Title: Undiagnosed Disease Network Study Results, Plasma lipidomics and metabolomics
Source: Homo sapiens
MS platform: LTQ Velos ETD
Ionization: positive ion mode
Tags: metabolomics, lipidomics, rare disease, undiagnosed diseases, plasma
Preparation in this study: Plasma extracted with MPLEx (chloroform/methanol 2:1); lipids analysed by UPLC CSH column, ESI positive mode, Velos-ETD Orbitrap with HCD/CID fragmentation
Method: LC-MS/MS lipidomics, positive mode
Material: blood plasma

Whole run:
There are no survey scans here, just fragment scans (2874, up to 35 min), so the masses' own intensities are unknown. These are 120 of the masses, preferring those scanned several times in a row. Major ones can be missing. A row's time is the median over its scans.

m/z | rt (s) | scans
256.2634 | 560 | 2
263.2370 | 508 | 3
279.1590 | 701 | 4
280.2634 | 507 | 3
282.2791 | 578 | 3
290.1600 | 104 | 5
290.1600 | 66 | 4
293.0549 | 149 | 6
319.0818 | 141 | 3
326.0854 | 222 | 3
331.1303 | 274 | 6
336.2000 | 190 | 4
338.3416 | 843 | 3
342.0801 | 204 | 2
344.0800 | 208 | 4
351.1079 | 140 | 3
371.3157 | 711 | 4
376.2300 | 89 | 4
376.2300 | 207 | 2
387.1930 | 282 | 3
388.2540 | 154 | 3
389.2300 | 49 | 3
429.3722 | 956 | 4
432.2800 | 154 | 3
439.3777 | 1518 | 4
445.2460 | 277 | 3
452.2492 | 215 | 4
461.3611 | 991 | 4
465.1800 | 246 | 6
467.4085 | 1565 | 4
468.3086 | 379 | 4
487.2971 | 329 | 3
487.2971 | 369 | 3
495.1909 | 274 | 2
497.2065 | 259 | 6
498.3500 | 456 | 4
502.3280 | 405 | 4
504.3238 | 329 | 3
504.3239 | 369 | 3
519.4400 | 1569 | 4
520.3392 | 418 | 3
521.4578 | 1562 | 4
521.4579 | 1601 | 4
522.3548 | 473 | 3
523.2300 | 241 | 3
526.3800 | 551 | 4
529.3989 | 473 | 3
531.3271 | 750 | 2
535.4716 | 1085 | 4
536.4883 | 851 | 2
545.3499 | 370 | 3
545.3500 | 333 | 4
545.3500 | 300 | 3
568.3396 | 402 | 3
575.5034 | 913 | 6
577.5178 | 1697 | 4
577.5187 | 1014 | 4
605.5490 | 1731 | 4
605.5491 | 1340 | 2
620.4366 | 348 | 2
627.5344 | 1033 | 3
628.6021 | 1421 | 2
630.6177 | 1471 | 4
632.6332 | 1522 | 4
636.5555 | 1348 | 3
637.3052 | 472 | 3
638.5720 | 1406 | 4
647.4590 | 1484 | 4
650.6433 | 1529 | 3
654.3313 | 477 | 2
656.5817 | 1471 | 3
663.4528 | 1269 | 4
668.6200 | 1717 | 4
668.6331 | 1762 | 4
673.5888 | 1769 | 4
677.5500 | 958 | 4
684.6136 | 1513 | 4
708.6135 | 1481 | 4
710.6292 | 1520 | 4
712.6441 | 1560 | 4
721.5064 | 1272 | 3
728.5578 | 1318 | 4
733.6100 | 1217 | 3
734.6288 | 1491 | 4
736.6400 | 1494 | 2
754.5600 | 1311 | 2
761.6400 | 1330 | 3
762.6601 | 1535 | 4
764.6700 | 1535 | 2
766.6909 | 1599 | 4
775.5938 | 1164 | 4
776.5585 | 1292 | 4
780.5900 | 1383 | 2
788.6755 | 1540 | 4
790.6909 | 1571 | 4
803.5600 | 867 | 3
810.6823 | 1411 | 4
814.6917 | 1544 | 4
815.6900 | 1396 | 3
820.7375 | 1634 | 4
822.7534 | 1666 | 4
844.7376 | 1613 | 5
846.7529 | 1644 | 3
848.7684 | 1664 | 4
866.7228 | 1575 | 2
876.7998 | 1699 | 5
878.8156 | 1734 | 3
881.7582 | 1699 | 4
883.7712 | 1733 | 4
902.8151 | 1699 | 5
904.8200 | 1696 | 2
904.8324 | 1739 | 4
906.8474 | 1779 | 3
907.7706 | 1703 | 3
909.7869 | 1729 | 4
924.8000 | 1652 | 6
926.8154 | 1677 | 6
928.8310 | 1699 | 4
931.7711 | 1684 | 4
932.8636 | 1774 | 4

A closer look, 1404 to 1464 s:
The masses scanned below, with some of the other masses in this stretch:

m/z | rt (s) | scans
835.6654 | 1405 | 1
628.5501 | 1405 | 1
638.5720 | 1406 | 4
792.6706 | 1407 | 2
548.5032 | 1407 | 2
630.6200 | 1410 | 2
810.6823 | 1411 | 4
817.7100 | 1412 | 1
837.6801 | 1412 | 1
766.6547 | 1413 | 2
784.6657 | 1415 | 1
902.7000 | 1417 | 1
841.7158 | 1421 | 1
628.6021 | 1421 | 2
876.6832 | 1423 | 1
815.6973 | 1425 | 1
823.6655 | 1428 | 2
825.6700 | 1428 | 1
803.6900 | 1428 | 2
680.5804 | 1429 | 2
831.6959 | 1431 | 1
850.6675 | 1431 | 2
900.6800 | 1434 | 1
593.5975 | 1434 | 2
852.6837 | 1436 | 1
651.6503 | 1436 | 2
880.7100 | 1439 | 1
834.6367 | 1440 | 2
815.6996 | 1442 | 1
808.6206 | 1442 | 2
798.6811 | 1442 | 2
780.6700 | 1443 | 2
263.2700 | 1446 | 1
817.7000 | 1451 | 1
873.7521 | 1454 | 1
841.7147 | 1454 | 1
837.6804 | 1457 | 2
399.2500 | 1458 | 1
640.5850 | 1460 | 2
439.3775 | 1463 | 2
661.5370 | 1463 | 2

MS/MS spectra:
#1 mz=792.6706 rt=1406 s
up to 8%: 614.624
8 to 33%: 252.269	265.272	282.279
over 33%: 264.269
Likely the lipid HexCer 42:2;O2 (C48H91NO8, [M+H-H2O]+).
Assigned peaks:
- 614.624: C42H80NO+ loss of C6H10O6
- 282.279: C18H36NO+
- 264.269: C18H34N+
- 252.269: C17H34N+

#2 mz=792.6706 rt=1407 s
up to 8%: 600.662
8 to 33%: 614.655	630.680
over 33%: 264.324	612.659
The ion is C48H90NO7+. This scan alone may not settle the call.

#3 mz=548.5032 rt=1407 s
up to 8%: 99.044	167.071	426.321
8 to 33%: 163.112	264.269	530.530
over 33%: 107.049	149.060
Likely Irganox 1076, CCCCCCCCCCCCCCCCCCOC(=O)CCc1cc(C(C)(C)C)c(O)c(C(C)(C)C)c1 or a close isomer (C35H62O3, [M+NH4]+). Class: Fatty Acyls.
Structure candidates for C35H62O3 [M+NH4]+, most likely first:
- 0.39 Irganox 1076, CCCCCCCCCCCCCCCCCCOC(=O)CCc1cc(C(C)(C)C)c(O)c(C(C)(C)C)c1
- 0.13 docosyl 3-(3-tert-butyl-4-hydroxyphenyl)propanoate, CCCCCCCCCCCCCCCCCCCCCCOC(=O)CCc1ccc(O)c(C(C)(C)C)c1
- 0.07 hexacosyl 3-(4-hydroxyphenyl)propanoate, CCCCCCCCCCCCCCCCCCCCCCCCCCOC(=O)CCc1ccc(O)cc1
- 0.04 CCCCCCCCCCCCCCC(CCC)OC(=O)CCc1cc(C(C)(C)C)c(O)c(C(C)(C)C)c1
- 0.04 CCCCCCCCCCCC(CCCCCC)OC(=O)CCc1cc(C(C)(C)C)c(O)c(C(C)(C)C)c1
- 0.33 other
Assigned peaks:
- 264.269: C18H34N+
- 167.071: C9H11O3+
- 163.112: C11H15O+
- 149.060: C9H9O2+
- 107.049: C7H7O+
- 99.044: C5H7O2+

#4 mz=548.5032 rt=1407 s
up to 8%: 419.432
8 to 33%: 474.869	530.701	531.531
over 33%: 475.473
The ion is C35H66NO3+. This scan alone may not settle the call.

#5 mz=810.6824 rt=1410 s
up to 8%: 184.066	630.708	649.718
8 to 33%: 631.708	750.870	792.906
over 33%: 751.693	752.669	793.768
Best ion formula, uncertain: C48H92NO8+. This scan alone may not settle the call. Some main peaks are unassigned, so the spectrum may be mixed.

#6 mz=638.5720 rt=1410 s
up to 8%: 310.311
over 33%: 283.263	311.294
Best ion formula, uncertain: C39H76NO5+.
Assigned peaks:
- 311.294: C20H39O2+
- 310.311: C20H40NO+
- 283.263: C18H35O2+

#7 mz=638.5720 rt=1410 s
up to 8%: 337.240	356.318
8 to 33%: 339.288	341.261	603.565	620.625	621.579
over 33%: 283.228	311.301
Best ion formula, uncertain: C39H76NO5+. Some main peaks are unassigned, so the spectrum may be mixed.

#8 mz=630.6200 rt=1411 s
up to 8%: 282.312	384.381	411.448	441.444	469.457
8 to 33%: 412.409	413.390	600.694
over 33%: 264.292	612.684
The ion is C42H80NO2+. This scan alone may not settle the call. Some main peaks are unassigned, so the spectrum may be mixed.

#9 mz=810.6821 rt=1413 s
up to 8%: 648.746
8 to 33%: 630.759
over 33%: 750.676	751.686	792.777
Best ion formula, uncertain: C48H92NO8+. This scan alone may not settle the call. Some main peaks are unassigned, so the spectrum may be mixed.

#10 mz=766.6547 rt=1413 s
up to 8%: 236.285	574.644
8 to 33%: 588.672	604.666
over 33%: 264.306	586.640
The ion is C46H88NO7+. This scan alone may not settle the call.

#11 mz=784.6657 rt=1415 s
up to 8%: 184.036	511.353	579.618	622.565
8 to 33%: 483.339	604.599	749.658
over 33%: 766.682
Best ion formula, uncertain: C46H90NO8+. Some main peaks are unassigned, so the spectrum may be mixed.

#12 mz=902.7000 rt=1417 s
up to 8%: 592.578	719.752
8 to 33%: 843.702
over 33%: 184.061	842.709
Likely the lipid PC O-46:7 (C54H96NO7P, [M+H]+). This scan alone may not settle the call.
Assigned peaks:
- 843.702: C53H96O5P+ loss of CHNO2
- 184.061: C8H10NO4+

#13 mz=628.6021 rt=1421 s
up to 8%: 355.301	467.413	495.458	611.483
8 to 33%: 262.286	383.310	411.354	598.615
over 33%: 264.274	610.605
The ion is C42H78NO2+. This scan alone may not settle the call. Some main peaks are unassigned, so the spectrum may be mixed.

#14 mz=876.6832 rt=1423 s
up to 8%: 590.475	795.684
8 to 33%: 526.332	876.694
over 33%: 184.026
Best ion formula, uncertain: C52H95NO7P+. This scan alone may not settle the call.

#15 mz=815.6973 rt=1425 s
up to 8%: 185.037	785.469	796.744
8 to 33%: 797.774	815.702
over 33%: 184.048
Best ion formula, uncertain: C47H96N2O6P+.

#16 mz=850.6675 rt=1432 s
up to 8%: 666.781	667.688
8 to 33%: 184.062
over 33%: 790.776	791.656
Tentatively the lipid PC 42:3 (C50H94NO8P, [M+H-H2O]+).
Assigned peaks:
- 791.656: C48H90NO5P+•

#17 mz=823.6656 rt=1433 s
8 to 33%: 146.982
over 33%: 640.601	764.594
C46H93N2NaO6P+; most likely C46H93N2O6P as [M+Na]+. No structure assigned. Class: Sphingolipids.
Assigned peaks:
- 764.594: C43H84NNaO6P+ loss of C3H9N
- 146.982: C2H5NaO4P+

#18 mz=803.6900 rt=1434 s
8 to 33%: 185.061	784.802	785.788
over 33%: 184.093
Best ion formula, uncertain: C46H94N2O6P+. What was isolated is the M+2 isotope of that ion.

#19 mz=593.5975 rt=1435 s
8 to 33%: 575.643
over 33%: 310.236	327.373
Best ion formula, uncertain: C38H77N2O2+. This scan alone may not settle the call. Some main peaks are unassigned, so the spectrum may be mixed.

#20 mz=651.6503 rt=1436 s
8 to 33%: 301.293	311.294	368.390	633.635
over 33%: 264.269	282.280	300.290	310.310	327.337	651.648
Reads as inorganic or metal-containing ion. This scan alone may not settle the call.

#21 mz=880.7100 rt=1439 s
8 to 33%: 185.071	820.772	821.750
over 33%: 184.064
Best ion formula, uncertain: C52H99NO7P+. This scan alone may not settle the call.

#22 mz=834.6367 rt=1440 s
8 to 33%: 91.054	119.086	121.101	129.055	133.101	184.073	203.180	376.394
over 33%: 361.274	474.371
The ion is C49H89NO7P+.
Assigned peaks:
- 474.371: C26H53NO4P+
- 376.394: C26H50N+
- 361.274: C23H37O3+
- 203.180: C15H23+
- 184.073: C5H15NO4P+
- 133.101: C10H13+
- 129.055: C6H9O3+
- 121.101: C9H13+
- 119.086: C9H11+
- 91.054: C7H7+

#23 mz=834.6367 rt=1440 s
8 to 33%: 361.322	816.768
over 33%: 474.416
Best ion formula, uncertain: C49H89NO7P+.

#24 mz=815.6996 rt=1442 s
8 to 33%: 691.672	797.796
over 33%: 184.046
Best ion formula, uncertain: C47H96N2O6P+. Some main peaks are unassigned, so the spectrum may be mixed.

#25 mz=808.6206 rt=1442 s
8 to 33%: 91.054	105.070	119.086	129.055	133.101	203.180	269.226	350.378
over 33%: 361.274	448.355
The ion is C47H87NO7P+. Class: Glycerophospholipids.
Assigned peaks:
- 448.355: C24H51NO4P+
- 361.274: C23H37O3+
- 350.378: C24H48N+
- 269.226: C20H29+
- 203.180: C15H23+
- 133.101: C10H13+
- 129.055: C6H9O3+
- 119.086: C9H11+
- 105.070: C8H9+
- 91.054: C7H7+

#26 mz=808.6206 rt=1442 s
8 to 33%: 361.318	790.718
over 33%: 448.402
The ion is C47H87NO7P+. This scan alone may not settle the call.

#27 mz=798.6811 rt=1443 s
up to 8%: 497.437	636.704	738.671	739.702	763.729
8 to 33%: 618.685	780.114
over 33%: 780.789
The ion is C47H92NO8+. This scan alone may not settle the call.

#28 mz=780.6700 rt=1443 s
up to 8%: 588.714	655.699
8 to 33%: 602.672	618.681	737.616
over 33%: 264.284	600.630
The ion is C47H90NO7+. This scan alone may not settle the call.

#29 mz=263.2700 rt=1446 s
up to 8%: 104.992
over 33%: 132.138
Best ion formula, uncertain: C14H35N2O2+.
Assigned peaks:
- 132.138: C7H18NO+ loss of C7H17NO

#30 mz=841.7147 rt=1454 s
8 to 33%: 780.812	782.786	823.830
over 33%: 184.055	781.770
Best ion formula, uncertain: C49H98N2O6P+. This scan alone may not settle the call. Some main peaks are unassigned, so the spectrum may be mixed.

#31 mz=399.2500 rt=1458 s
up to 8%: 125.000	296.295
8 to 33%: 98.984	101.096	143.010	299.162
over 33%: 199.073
Tentative: Tri(butoxyethyl)phosphate (C18H39O7P, [M+H]+), CCCCOCCOP(=O)(OCCOCCCC)OCCOCCCC, or a close isomer. Belongs to Organic acids and derivatives / Organic phosphoric acids and derivatives.
Assigned peaks:
- 299.162: C12H28O6P+ loss of C6H12O
- 199.073: C6H16O5P+
- 143.010: C2H8O5P+
- 125.000: C2H6O4P+
- 101.096: C6H13O+
- 98.984: H4O4P+

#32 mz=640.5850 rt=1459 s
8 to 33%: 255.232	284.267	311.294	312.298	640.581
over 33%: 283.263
Best ion formula, uncertain: C39H78NO5+.
Assigned peaks:
- 640.581: C39H78NO5+ precursor
- 311.294: C20H39O2+
- 283.263: C18H35O2+
- 255.232: C16H31O2+

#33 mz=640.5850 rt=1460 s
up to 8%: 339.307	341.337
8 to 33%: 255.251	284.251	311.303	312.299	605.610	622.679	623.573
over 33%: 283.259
The ion is C39H78NO5+. This scan alone may not settle the call. Some main peaks are unassigned, so the spectrum may be mixed.

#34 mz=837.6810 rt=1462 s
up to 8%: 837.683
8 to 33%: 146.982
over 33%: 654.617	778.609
Likely the lipid SM 42:1;O2 (C47H95N2O6P, [M+Na]+).
Assigned peaks:
- 837.683: C47H95N2NaO6P+ precursor
- 778.609: C44H86NNaO6P+ loss of C3H9N
- 146.982: C2H5NaO4P+

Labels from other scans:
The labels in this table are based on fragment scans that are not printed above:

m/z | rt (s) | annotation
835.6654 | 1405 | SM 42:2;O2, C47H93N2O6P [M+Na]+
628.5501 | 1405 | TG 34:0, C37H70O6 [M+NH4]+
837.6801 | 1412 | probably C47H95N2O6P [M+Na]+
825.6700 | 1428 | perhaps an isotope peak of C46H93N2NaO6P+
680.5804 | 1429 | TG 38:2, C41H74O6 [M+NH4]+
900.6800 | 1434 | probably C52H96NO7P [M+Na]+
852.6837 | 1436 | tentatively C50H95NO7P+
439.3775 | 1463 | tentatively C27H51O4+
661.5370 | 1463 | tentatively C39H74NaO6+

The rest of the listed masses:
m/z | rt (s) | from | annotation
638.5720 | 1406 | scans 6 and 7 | tentatively C39H76NO5+
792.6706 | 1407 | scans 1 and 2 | likely HexCer 42:2;O2, C48H91NO8 [M+H-H2O]+
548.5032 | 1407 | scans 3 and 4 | likely Irganox 1076 or an isomer, C35H62O3 [M+NH4]+, usually a lab contaminant
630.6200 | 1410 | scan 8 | probably C42H80NO2+ (the spectrum may be mixed)
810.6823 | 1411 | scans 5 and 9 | tentatively C48H92NO8+ (the spectrum may be mixed)
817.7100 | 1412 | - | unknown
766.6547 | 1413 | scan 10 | probably C46H88NO7+
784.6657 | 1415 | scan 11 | tentatively C46H90NO8+ (the spectrum may be mixed)
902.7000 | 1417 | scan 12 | likely PC O-46:7, C54H96NO7P [M+H]+
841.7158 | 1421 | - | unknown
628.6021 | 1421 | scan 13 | probably C42H78NO2+ (the spectrum may be mixed)
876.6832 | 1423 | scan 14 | tentatively C52H95NO7P+
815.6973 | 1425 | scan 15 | tentatively C47H96N2O6P+
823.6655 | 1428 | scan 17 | probably C46H93N2O6P [M+Na]+
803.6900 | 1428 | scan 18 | perhaps an isotope peak of C46H94N2O6P+
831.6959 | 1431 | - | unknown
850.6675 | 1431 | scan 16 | tentatively PC 42:3, C50H94NO8P [M+H-H2O]+
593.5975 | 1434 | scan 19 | tentatively C38H77N2O2+ (the spectrum may be mixed)
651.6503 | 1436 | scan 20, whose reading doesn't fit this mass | unknown
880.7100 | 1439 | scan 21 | tentatively C52H99NO7P+
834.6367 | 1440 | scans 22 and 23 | C49H89NO7P+
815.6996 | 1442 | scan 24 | tentatively C47H96N2O6P+ (the spectrum may be mixed)
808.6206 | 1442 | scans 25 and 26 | C47H87NO7P+
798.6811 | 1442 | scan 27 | probably C47H92NO8+
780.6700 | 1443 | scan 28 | probably C47H90NO7+
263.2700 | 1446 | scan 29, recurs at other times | tentatively C14H35N2O2+ (perhaps background, or a peak's tail)
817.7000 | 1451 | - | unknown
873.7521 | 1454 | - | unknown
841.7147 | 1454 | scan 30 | tentatively C49H98N2O6P+ (the spectrum may be mixed)
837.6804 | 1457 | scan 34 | likely SM 42:1;O2, C47H95N2O6P [M+Na]+
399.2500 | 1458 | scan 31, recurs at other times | tentatively Tri(butoxyethyl)phosphate or an isomer, C18H39O7P [M+H]+, usually a lab contaminant (perhaps background, or a peak's tail)
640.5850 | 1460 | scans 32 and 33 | tentatively C39H78NO5+